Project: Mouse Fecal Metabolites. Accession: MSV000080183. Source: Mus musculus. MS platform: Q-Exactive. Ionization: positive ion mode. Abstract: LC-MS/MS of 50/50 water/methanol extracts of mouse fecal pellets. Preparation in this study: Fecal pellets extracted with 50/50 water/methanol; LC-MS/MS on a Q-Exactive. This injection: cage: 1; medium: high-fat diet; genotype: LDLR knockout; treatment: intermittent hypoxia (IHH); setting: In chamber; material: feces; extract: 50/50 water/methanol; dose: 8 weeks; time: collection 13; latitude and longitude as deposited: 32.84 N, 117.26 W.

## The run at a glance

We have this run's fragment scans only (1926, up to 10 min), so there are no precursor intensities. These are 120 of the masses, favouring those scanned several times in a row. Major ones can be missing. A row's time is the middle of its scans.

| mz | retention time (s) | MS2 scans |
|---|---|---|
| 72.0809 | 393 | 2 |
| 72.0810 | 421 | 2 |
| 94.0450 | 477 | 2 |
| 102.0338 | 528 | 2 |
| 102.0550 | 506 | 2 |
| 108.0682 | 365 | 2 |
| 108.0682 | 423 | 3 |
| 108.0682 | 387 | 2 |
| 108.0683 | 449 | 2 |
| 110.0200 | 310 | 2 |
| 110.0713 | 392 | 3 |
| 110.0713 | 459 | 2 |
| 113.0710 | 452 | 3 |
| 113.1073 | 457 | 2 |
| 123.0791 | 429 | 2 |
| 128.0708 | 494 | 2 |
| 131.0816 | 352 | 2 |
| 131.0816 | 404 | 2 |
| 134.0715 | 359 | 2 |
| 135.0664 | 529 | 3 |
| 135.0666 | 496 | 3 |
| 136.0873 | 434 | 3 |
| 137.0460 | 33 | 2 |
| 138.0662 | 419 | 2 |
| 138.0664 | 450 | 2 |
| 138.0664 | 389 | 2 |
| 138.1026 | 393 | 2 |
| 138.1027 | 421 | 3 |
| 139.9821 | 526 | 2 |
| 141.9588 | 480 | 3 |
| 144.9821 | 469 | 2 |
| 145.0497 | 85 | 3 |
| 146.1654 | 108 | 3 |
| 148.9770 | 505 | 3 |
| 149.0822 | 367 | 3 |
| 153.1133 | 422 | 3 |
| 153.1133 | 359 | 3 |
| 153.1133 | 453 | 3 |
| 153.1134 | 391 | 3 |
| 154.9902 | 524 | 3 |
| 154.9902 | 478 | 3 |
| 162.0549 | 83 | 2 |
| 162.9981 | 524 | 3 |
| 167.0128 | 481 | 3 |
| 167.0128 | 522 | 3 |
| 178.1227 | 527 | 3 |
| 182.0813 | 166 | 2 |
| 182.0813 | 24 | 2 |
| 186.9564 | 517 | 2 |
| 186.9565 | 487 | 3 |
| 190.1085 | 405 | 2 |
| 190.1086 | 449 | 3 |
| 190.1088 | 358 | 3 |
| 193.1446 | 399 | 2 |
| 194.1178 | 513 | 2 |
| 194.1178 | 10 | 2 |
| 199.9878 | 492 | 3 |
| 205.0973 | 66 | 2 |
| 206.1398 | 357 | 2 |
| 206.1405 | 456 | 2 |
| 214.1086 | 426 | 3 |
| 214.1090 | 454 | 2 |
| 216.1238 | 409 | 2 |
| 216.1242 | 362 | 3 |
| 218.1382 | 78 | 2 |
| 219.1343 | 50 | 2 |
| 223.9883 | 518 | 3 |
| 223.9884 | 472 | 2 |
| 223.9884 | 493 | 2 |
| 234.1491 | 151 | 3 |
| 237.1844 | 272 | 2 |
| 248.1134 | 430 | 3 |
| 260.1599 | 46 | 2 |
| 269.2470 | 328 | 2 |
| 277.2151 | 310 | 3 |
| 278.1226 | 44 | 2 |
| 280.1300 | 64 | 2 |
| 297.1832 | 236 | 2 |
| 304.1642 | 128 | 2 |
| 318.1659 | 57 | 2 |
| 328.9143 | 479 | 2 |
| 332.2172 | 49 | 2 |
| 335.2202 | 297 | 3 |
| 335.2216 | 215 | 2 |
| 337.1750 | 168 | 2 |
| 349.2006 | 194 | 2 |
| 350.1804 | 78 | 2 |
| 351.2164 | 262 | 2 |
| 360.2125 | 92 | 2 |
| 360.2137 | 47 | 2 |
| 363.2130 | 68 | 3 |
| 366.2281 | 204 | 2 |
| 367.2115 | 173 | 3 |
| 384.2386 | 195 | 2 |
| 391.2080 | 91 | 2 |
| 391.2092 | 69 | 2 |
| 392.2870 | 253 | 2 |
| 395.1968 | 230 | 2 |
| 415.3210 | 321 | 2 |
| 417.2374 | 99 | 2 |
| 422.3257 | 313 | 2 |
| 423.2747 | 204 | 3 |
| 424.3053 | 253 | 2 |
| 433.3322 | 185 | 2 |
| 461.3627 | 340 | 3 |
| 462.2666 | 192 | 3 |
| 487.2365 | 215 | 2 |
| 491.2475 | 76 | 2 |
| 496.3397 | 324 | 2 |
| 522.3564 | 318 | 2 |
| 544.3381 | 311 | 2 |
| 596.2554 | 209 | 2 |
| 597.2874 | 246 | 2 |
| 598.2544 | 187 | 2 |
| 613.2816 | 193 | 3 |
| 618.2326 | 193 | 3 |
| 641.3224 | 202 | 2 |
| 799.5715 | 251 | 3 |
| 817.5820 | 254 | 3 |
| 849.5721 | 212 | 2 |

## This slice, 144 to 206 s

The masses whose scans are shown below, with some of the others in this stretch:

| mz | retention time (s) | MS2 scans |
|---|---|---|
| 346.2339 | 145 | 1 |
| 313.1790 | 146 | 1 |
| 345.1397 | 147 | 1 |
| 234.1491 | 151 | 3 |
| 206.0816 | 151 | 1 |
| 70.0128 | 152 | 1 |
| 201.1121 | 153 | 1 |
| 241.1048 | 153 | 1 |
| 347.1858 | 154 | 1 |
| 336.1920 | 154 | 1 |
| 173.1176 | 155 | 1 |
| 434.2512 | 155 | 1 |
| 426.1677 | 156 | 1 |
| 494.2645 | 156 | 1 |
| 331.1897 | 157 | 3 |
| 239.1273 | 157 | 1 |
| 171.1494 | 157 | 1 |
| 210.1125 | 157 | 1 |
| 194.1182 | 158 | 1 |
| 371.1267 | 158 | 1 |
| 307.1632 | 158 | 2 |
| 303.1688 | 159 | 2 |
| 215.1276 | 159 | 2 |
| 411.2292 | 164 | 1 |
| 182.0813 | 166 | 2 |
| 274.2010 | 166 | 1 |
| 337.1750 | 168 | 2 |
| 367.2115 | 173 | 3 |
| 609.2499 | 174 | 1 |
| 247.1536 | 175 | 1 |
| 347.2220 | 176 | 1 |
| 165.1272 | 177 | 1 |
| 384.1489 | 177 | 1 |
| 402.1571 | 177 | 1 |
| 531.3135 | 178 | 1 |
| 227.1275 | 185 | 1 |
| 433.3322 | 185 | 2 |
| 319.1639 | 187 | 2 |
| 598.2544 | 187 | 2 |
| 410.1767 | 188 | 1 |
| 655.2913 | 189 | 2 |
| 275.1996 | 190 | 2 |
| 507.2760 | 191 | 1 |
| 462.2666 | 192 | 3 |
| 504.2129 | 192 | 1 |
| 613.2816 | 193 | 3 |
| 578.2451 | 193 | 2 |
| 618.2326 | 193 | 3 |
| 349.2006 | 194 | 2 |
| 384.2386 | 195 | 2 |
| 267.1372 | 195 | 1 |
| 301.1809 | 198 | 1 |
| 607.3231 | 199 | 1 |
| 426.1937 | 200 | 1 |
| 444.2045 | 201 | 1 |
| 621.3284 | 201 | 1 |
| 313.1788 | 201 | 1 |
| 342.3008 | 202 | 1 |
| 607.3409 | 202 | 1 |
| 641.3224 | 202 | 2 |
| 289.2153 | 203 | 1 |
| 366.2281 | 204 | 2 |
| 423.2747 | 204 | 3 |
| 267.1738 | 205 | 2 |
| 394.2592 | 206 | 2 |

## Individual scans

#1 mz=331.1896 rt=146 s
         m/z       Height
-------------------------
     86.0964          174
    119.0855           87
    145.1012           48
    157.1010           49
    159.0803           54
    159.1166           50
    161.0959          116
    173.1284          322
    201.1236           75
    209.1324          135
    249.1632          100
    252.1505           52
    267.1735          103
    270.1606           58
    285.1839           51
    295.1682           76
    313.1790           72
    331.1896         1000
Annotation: Losses from the precursor: H2O to 313.1790, 2 H2O to 295.1682, CH2O2 to 285.1839, CH2O2 + H2O to 267.1735. Fragments with one fitting formula: 159.1166 C12H15+, 157.1010 C12H13+, 145.1012 C11H13+, 119.0855 C9H11+, 86.0964 C5H12N+. Commonly read as 86.0964 (leucine or isoleucine immonium), though other structures fit. No formula scored well. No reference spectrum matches.

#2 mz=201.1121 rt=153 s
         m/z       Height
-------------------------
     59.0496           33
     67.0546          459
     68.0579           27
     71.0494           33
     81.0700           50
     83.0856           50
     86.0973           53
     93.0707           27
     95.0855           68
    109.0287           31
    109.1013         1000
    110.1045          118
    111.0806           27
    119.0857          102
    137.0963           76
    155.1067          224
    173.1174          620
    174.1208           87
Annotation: [M+H]+ of C10H16O4; best candidate, uncertain: Camphoric acid, CC1(C(=O)O)CCC(C(=O)O)C1(C)C. (p = 0.62).
Peak formulas, by exact mass:
  173.1174: C9H17O3+
  155.1067: C9H15O2+
  137.0963: C9H13O+
  119.0857: C9H11+
  109.1013: C8H13+
  95.0855: C7H11+
  83.0856: C6H11+
  81.0700: C6H9+
  67.0546: C5H7+
Chance of each structure for C10H16O4 [M+H]+:
  Camphoric acid, CC1(C(=O)O)CCC(C(=O)O)C1(C)C, p=62%
  none of these, p=38%

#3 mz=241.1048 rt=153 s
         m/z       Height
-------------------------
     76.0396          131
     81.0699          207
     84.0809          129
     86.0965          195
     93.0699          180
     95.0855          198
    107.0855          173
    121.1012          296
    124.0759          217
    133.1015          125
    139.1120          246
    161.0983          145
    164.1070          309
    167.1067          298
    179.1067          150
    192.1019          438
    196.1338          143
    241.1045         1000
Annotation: Fragments with one fitting formula: 95.0855 C7H11+, 86.0965 C5H12N+, 84.0809 C5H10N+, 81.0699 C6H9+, 76.0396 C2H6NO2+. Commonly read as 86.0965 (leucine or isoleucine immonium), 84.0809 (lysine or pipecolate immonium), though other structures fit. No formula scored well. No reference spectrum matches.

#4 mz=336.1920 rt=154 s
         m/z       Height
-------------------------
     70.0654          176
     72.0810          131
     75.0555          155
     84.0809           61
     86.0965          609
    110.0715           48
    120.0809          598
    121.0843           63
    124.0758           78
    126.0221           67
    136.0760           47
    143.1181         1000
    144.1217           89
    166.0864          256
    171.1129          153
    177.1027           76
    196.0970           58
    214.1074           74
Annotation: [M+H]+ of C17H25N3O4; a weak lead is Gly-Leu-Phe, CC(C)CC(NC(=O)CN)C(=O)NC(Cc1ccccc1)C(=O)O or something close to it. (p = 0.51).
Peak formulas, by exact mass:
  214.1074: C10H16NO4+
  196.0970: C10H14NO3+
  177.1027: C10H13N2O+
  171.1129: C8H15N2O2+
  166.0864: C9H12NO2+
  143.1181: C7H15N2O+
  136.0760: C8H10NO+
  124.0758: C7H10NO+
  120.0809: C8H10N+
  110.0715: C5H8N3+
  86.0965: C5H12N+
  84.0809: C5H10N+
  75.0555: C2H7N2O+
  72.0810: C4H10N+
  70.0654: C4H8N+
Chance of each structure for C17H25N3O4 [M+H]+:
  Gly-Leu-Phe, CC(C)CC(NC(=O)CN)C(=O)NC(Cc1ccccc1)C(=O)O, p=29%
  Gly-Phe-Leu, CC(C)CC(NC(=O)C(Cc1ccccc1)NC(=O)CN)C(=O)O, p=5%
  Gly-Phe-Ile, CCC(C)C(NC(=O)C(Cc1ccccc1)NC(=O)CN)C(=O)O, p=5%
  Gly-Ile-Phe, CCC(C)C(NC(=O)CN)C(=O)NC(Cc1ccccc1)C(=O)O, p=5%
  none of these, p=56%

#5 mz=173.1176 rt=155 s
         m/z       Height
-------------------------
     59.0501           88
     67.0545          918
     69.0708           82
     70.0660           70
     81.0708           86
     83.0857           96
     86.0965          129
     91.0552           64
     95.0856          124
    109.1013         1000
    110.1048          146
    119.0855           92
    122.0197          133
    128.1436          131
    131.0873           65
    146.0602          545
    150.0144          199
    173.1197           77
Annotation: Losses from the precursor: CH2O2 + H2O to 109.1013. Fragments with one fitting formula: 109.1013 C8H13+, 95.0856 C7H11+, 83.0857 C6H11+, 81.0708 C6H9+, 69.0708 C5H9+, 67.0545 C5H7+, 59.0501 C3H7O+. No formula scored well. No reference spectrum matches.

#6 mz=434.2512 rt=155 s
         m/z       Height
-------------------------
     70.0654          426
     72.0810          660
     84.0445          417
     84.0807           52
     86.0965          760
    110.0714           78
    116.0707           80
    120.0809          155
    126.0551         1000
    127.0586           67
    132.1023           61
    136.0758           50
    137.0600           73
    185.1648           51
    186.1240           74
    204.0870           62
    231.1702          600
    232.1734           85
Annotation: Ion C19H36N3O8+, likely [M+H]+ of C19H35N3O8; structure open. (p = 0.87).
Peak formulas, by exact mass:
  231.1702: C11H23N2O3+
  204.0870: C8H14NO5+
  186.1240: C8H16N3O2+
  185.1648: C10H21N2O+
  137.0600: C8H9O2+
  136.0758: C8H10NO+
  132.1023: C6H14NO2+
  126.0551: C6H8NO2+
  120.0809: C8H10N+
  116.0707: C5H10NO2+
  110.0714: C5H8N3+
  86.0965: C5H12N+
  84.0807: C5H10N+
  84.0445: C4H6NO+
  72.0810: C4H10N+
  70.0654: C4H8N+

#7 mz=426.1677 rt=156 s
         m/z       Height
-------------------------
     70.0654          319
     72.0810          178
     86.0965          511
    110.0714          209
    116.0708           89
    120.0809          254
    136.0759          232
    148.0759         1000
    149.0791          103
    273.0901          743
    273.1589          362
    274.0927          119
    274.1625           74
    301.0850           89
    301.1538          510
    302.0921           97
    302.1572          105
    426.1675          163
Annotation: Fragments with one fitting formula: 120.0809 C8H10N+, 116.0708 C5H10NO2+, 86.0965 C5H12N+, 72.0810 C4H10N+, 70.0654 C4H8N+. Commonly read as 120.0809 (phenylalanine immonium), 86.0965 (leucine or isoleucine immonium), 70.0654 (proline immonium), though other structures fit. Ranked ion formulas (unconfirmed): C19H28N3O6S+ 0.16. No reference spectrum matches.

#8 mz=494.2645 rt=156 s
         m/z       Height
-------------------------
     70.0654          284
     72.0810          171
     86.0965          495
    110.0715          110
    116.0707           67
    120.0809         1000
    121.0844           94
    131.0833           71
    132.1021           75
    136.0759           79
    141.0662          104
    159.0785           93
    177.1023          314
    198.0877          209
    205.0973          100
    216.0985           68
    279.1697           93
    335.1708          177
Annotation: Ion formula probably C23H36N5O7+. (p = 0.69).
Peak formulas, by exact mass:
  335.1708: C16H23N4O4+
  279.1697: C15H23N2O3+
  216.0985: C8H14N3O4+
  205.0973: C11H13N2O2+
  198.0877: C8H12N3O3+
  177.1023: C10H13N2O+
  141.0662: C6H9N2O2+
  136.0759: C8H10NO+
  132.1021: C6H14NO2+
  120.0809: C8H10N+
  116.0707: C5H10NO2+
  110.0715: C5H8N3+
  86.0965: C5H12N+
  72.0810: C4H10N+
  70.0654: C4H8N+

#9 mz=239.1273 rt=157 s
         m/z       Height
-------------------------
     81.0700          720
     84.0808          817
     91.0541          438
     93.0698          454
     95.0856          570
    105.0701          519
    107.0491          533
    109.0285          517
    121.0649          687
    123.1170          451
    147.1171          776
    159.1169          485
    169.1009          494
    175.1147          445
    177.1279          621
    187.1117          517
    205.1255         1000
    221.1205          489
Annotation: Losses from the precursor: C6H10O4 to 93.0698. Fragments with one fitting formula: 159.1169 C12H15+, 147.1171 C11H15+, 123.1170 C9H15+, 105.0701 C8H9+, 95.0856 C7H11+, 93.0698 C7H9+, 91.0541 C7H7+, 84.0808 C5H10N+, 81.0700 C6H9+. Commonly read as 91.0541 (benzyl or tropylium), 84.0808 (lysine or pipecolate immonium), though other structures fit. No formula scored well. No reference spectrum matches.

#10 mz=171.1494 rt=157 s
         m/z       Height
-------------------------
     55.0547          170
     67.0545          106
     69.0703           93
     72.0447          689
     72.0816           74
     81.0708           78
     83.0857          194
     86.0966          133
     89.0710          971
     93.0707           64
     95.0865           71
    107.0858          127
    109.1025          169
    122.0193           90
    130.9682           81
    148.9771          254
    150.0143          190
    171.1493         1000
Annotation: [M+H]+ of C9H18N2O; best candidate, uncertain: 3-Cyclohexyl-1,1-dimethylurea, CN(C)C(=O)NC1CCCCC1. (p = 0.61).
Peak formulas, by exact mass:
  171.1493: precursor
  107.0858: C8H11+
  95.0865: C7H11+
  93.0707: C7H9+
  89.0710: C3H9N2O+
  86.0966: C5H12N+
  83.0857: C6H11+
  81.0708: C6H9+
  72.0816: C4H10N+
  72.0447: C3H6NO+
  69.0703: C5H9+
  67.0545: C5H7+
  55.0547: C4H7+
Chance of each structure for C9H18N2O [M+H]+:
  3-Cyclohexyl-1,1-dimethylurea, CN(C)C(=O)NC1CCCCC1, p=61%
  none of these, p=39%

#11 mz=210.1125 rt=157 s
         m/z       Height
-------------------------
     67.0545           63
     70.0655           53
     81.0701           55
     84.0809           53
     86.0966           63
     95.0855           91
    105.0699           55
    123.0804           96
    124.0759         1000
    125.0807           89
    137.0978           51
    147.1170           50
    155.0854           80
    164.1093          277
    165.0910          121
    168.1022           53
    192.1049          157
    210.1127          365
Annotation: Ion C11H16NO3+, likely [M+H]+ of C11H15NO3; structure open. (p = 0.82).
Peak formulas, by exact mass:
  210.1127: precursor
  168.1022: C9H14NO2+
  165.0910: C10H13O2+
  124.0759: C7H10NO+
  123.0804: C8H11O+
  105.0699: C8H9+
  95.0855: C7H11+
  86.0966: C5H12N+
  84.0809: C5H10N+
  81.0701: C6H9+
  70.0655: C4H8N+
  67.0545: C5H7+

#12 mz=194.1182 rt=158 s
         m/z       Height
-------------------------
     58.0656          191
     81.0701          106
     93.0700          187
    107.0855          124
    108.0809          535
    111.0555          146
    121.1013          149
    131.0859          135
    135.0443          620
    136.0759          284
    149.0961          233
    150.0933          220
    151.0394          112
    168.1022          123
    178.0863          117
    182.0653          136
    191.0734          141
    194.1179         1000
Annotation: Ion C11H16NO2+, likely [M+H]+ of C11H15NO2; structure open. (p = 0.70).
Peak formulas, by exact mass:
  194.1179: precursor
  178.0863: C10H12NO2+
  168.1022: C9H14NO2+
  149.0961: C10H13O+
  136.0759: C8H10NO+
  135.0443: C8H7O2+
  131.0859: C10H11+
  121.1013: C9H13+
  108.0809: C7H10N+
  107.0855: C8H11+
  93.0700: C7H9+
  81.0701: C6H9+
  58.0656: C3H8N+

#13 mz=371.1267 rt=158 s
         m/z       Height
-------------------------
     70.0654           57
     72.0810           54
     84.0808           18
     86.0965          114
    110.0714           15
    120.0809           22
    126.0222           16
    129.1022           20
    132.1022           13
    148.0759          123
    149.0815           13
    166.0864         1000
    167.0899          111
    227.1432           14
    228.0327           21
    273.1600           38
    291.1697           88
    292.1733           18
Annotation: Fragments with one fitting formula: 86.0965 C5H12N+, 72.0810 C4H10N+, 70.0654 C4H8N+. Ranked ion formulas (unconfirmed): C16H23N2O6S+ 0.23. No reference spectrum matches.

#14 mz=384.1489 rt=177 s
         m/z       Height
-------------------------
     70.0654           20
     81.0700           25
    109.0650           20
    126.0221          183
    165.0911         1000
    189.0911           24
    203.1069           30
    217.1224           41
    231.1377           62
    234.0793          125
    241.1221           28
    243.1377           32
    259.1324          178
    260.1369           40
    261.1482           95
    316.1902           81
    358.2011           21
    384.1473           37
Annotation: Ion C18H26NO6S+, likely [M+H]+ of C18H25NO6S; structure open. (p = 0.75).
Peak formulas, by exact mass:
  384.1473: precursor
  261.1482: C16H21O3+
  259.1324: C16H19O3+
  234.0793: C9H16NO4S+
  231.1377: C15H19O2+
  217.1224: C14H17O2+
  165.0911: C10H13O2+
  126.0221: C2H8NO3S+

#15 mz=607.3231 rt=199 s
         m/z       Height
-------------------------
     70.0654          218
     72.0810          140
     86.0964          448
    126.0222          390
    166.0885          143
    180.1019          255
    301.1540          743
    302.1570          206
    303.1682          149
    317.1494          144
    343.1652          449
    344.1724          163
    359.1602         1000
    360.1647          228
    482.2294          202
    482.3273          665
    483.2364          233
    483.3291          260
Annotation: Ranked ion formulas (unconfirmed): C31H47N2O10+ 0.55. If right, neutral C31H46N2O10, [M+H]+. Assuming C31H47N2O10+: assigned product ions: 482.3273 C30H44NO4+, 359.1602 C19H23N2O5+, 344.1724 C16H26NO7+, 343.1652 C19H23N2O4+, 317.1494 C17H21N2O4+, 301.1540 C17H21N2O3+, 180.1019 C10H14NO2+, 86.0964 C5H12N+, 72.0810 C4H10N+, 70.0654 C4H8N+. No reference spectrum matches.

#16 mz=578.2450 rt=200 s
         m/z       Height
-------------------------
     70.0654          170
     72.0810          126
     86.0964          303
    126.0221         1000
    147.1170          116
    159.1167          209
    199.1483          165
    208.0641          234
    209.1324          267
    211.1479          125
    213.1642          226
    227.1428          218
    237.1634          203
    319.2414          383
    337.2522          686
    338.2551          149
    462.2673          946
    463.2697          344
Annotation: [M+H-H2O]+ of C26H45NO10S2; a weak lead is 3-Sulfocholyltaurine, CC(CCC(=O)NCCS(=O)(=O)O)C1CCC2C3C(O)CC4CC(OS(=O)(=O)O)CCC4(C)C3CC(O)C12C or something close to it. (p = 0.52). Class: Steroids and steroid derivatives.
Peak formulas, by exact mass:
  337.2522: C24H33O+
  319.2414: C24H31+
  237.1634: C18H21+
  227.1428: C16H19O+
  213.1642: C16H21+
  211.1479: C16H19+
  209.1324: C16H17+
  208.0641: C7H14NO4S+
  199.1483: C15H19+
  159.1167: C12H15+
  147.1170: C11H15+
  126.0221: C2H8NO3S+
  86.0964: C5H12N+
  72.0810: C4H10N+
  70.0654: C4H8N+
Chance of each structure:
  3-Sulfocholyltaurine, CC(CCC(=O)NCCS(=O)(=O)O)C1CCC2C3C(O)CC4CC(OS(=O)(=O)O)CCC4(C)C3CC(O)C12C as [M+H-H2O]+, p=20%
  CC(CCC(=O)NCCS(=O)(=O)O)C1CCC2C3C(OS(=O)(=O)O)CC4CC(O)CCC4(C)C3CC(O)C12C as [M+H-H2O]+, p=7%
  CC(CCC(=O)NCCS(=O)(=O)O)C1CCC2C3C(O)C=C4CC(OS(=O)(=O)O)CCC4(C)C3CCC12C as [M+H]+, p=6%
  none of these, p=67%

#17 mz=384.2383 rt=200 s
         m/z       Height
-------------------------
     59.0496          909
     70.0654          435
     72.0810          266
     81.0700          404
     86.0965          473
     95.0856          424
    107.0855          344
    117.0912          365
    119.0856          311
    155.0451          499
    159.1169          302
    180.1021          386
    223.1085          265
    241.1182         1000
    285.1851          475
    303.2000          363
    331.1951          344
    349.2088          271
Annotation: Ion formula probably C20H34NO6+. (p = 0.90).
Peak formulas, by exact mass:
  285.1851: C19H25O2+
  180.1021: C10H14NO2+
  159.1169: C12H15+
  119.0856: C9H11+
  117.0912: C6H13O2+
  107.0855: C8H11+
  95.0856: C7H11+
  81.0700: C6H9+
  59.0496: C3H7O+

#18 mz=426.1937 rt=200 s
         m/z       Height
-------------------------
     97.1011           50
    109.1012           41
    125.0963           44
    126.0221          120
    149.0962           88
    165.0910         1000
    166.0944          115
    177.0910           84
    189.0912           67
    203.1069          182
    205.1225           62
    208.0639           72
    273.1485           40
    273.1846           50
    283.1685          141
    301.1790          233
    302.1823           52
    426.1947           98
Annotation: Ion C21H32NO6S+, likely [M+H]+ of C21H31NO6S; structure open. (p = 0.83).
Peak formulas, by exact mass:
  426.1947: precursor
  301.1790: C19H25O3+
  283.1685: C19H23O2+
  273.1846: C18H25O2+
  208.0639: C7H14NO4S+
  205.1225: C13H17O2+
  203.1069: C13H15O2+
  189.0912: C12H13O2+
  177.0910: C11H13O2+
  165.0910: C10H13O2+
  149.0962: C10H13O+
  126.0221: C2H8NO3S+
  125.0963: C8H13O+
  109.1012: C8H13+
  97.1011: C7H13+

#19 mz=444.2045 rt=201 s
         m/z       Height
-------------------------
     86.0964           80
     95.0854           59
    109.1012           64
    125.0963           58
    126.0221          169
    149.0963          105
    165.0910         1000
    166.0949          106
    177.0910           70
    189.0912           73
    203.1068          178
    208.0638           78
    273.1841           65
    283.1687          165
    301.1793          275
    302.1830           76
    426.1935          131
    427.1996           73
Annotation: Losses from the precursor: H2O to 426.1935. Ranked ion formulas (unconfirmed): C21H34NO7S+ 0.52; C23H31N3O4P+ 0.11. Assuming C21H34NO7S+: assigned ions: 426.1935 C21H32NO6S+, 301.1793 C19H25O3+, 283.1687 C19H23O2+, 273.1841 C18H25O2+, 208.0638 C7H14NO4S+, 203.1068 C13H15O2+, 189.0912 C12H13O2+, 177.0910 C11H13O2+, 165.0910 C10H13O2+, 149.0963 C10H13O+, 126.0221 C2H8NO3S+, 125.0963 C8H13O+, 109.1012 C8H13+, 95.0854 C7H11+, 86.0964 C5H12N+. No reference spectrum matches.

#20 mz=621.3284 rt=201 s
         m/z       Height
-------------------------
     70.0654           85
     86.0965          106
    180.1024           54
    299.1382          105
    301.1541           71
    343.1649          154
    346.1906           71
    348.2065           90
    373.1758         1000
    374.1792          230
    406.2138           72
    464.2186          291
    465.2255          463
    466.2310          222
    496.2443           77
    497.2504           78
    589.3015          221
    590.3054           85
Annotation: Ion formula probably C34H45N4O7+. (p = 0.74).
Peak formulas, by exact mass:
  589.3015: C33H41N4O6+
  497.2504: C29H37O7+
  496.2443: C27H34N3O6+
  465.2255: C28H33O6+
  464.2186: C26H30N3O5+
  406.2138: C24H28N3O3+
  373.1758: C20H25N2O5+
  348.2065: C22H26N3O+
  346.1906: C22H24N3O+
  343.1649: C19H23N2O4+
  301.1541: C17H21N2O3+
  299.1382: C17H19N2O3+
  180.1024: C10H14NO2+
  86.0965: C5H12N+
  70.0654: C4H8N+

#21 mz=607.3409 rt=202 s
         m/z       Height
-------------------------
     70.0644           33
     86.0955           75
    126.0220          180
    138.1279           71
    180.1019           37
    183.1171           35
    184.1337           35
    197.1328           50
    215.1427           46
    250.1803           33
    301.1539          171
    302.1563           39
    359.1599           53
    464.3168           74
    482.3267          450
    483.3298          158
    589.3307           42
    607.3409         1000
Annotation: Fragments with one fitting formula: 138.1279 C9H16N+, 86.0955 C5H12N+, 70.0644 C4H8N+. Commonly read as 86.0955 (leucine or isoleucine immonium), though other structures fit. Ranked ion formulas (unconfirmed): C32H51N2O7S+ 0.21. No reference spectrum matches.

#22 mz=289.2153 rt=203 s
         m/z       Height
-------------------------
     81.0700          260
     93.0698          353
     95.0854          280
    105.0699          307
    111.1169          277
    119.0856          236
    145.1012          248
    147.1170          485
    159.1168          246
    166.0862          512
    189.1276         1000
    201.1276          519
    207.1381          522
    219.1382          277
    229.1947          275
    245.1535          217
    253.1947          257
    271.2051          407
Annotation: Ion formula probably C19H29O2+. This scan alone may not settle the call. (p = 0.85).
Peak formulas, by exact mass:
  271.2051: C19H27O+
  253.1947: C19H25+
  245.1535: C16H21O2+
  229.1947: C17H25+
  219.1382: C14H19O2+
  207.1381: C13H19O2+
  201.1276: C14H17O+
  189.1276: C13H17O+
  159.1168: C12H15+
  147.1170: C11H15+
  145.1012: C11H13+
  119.0856: C9H11+
  111.1169: C8H15+
  105.0699: C8H9+
  95.0854: C7H11+
  93.0698: C7H9+
  81.0700: C6H9+

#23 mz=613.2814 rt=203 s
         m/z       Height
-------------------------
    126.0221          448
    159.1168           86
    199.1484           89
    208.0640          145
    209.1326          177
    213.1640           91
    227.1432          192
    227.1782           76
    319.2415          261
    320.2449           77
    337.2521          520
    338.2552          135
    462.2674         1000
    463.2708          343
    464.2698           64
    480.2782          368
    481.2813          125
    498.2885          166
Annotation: Elutes with scan 16, and the two masses fit one molecule, C26H45NO10S2, as [M+H-H2O]+ there and [M+NH4]+ here. [M+NH4]+ of C26H45NO10S2; a weak lead is 3-Sulfocholyltaurine, CC(CCC(=O)NCCS(=O)(=O)O)C1CCC2C3C(O)CC4CC(OS(=O)(=O)O)CCC4(C)C3CC(O)C12C or something close to it. (p = 0.52). Class: Steroids and steroid derivatives.
Peak formulas, by exact mass:
  498.2885: C23H48NO6S2+
  227.1782: C17H23+
  227.1432: C16H19O+
  213.1640: C16H21+
  208.0640: C7H14NO4S+
  199.1484: C15H19+
  159.1168: C12H15+
  126.0221: C2H8NO3S+
Chance of each structure for C26H45NO10S2 [M+NH4]+:
  3-Sulfocholyltaurine, CC(CCC(=O)NCCS(=O)(=O)O)C1CCC2C3C(O)CC4CC(OS(=O)(=O)O)CCC4(C)C3CC(O)C12C, p=28%
  CC(CCC(=O)NCCS(=O)(=O)O)C1CCC2C3C(OS(=O)(=O)O)CC4CC(O)CCC4(C)C3CC(O)C12C, p=14%
  CC(CCC(=O)NCCS(=O)(=O)O)C1CCC2C3C(O)CC4CC(O)CCC4(C)C3CC(OS(=O)(=O)O)C12C (in silico), p=3%
  none of these, p=55%

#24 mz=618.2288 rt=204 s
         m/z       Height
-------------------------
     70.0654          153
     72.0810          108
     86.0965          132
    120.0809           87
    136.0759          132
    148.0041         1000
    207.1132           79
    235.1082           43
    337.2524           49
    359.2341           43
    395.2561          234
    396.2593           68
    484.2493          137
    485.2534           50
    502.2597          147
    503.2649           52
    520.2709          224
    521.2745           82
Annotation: Ion formula probably C26H43NNaO10S2+. What was isolated is the M+2 isotope of that ion. (p = 0.62)

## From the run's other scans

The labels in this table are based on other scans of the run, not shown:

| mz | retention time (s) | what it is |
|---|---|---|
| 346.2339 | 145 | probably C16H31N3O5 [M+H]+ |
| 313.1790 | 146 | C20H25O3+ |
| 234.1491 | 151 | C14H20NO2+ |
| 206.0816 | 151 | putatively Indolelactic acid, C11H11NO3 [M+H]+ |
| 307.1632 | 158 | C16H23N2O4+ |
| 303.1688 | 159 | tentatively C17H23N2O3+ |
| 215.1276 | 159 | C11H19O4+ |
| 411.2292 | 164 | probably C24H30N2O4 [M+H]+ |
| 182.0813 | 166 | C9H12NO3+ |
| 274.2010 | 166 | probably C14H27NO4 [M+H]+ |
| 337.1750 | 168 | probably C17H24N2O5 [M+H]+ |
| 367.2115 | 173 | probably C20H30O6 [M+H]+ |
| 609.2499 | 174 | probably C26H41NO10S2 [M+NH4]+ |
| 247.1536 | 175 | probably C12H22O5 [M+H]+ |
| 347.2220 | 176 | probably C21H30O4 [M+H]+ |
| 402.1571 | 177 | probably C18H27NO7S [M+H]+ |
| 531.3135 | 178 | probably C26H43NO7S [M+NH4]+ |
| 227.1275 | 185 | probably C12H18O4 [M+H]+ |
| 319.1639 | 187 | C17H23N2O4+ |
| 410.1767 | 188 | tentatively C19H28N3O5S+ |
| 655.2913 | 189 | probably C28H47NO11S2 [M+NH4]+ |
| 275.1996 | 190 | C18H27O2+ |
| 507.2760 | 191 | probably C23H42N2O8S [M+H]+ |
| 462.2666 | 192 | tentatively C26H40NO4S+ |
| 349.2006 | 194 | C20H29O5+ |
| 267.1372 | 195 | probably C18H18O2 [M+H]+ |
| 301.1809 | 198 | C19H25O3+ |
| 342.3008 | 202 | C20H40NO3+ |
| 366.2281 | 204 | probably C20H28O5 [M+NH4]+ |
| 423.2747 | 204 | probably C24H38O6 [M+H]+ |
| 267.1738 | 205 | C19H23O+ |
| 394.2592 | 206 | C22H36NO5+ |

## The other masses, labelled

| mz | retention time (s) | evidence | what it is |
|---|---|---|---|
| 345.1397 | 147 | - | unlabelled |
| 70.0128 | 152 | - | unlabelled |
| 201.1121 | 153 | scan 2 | tentatively Camphoric acid, C10H16O4 [M+H]+ |
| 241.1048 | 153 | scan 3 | unlabelled |
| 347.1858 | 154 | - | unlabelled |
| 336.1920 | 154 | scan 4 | tentatively Gly-Leu-Phe or an isomer, C17H25N3O4 [M+H]+ |
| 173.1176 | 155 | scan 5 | unlabelled |
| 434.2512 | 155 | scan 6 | probably C19H35N3O8 [M+H]+ |
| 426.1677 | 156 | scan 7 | unlabelled |
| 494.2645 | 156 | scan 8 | tentatively C23H36N5O7+ |
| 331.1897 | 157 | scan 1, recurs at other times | unlabelled (perhaps background, or a peak's tail) |
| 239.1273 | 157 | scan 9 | unlabelled |
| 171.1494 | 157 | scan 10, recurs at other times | tentatively 3-Cyclohexyl-1,1-dimethylurea, C9H18N2O [M+H]+ (perhaps background, or a peak's tail) |
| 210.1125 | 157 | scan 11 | probably C11H15NO3 [M+H]+ |
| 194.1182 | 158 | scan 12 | probably C11H15NO2 [M+H]+ |
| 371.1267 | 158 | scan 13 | unlabelled |
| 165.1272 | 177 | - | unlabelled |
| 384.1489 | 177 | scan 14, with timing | probably [M+H-H2O]+ of the molecule that gives 402.1571 (C18H27NO7S) |
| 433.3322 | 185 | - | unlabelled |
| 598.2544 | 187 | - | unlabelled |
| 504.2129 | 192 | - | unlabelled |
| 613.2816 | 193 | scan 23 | tentatively 3-Sulfocholyltaurine or an isomer, C26H45NO10S2 [M+NH4]+ |
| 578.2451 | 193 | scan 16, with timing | probably [M+H-H2O]+ of the molecule that gives 613.2816 (tentatively 3-Sulfocholyltaurine or an isomer) |
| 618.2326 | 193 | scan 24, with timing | probably [M+Na]+ of the molecule that gives 613.2816 (tentatively 3-Sulfocholyltaurine or an isomer) |
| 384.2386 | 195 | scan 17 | tentatively C20H34NO6+ |
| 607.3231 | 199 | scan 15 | unlabelled |
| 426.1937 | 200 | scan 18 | probably C21H31NO6S [M+H]+ |
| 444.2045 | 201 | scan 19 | unlabelled |
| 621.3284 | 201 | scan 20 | tentatively C34H45N4O7+ |
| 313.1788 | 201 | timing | probably [M+H-2H2O]+ of the molecule that gives 366.2281 (C20H28O5) |
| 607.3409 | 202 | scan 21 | unlabelled |
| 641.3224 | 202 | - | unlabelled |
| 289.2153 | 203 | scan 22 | tentatively C19H29O2+ |

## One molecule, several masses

- At 177 s, 2 masses probably come from one molecule, C18H27NO7S: 402.1571 [M+H]+ and 384.1489 [M+H-H2O]+.
- At 193 s, 3 masses probably come from one molecule, tentatively 3-Sulfocholyltaurine or an isomer (C26H45NO10S2): 613.2816 [M+NH4]+, 618.2326 [M+Na]+ and 578.2451 [M+H-H2O]+.
- At 204 s, 2 masses probably come from one molecule, C20H28O5: 366.2281 [M+NH4]+ and 313.1788 [M+H-2H2O]+.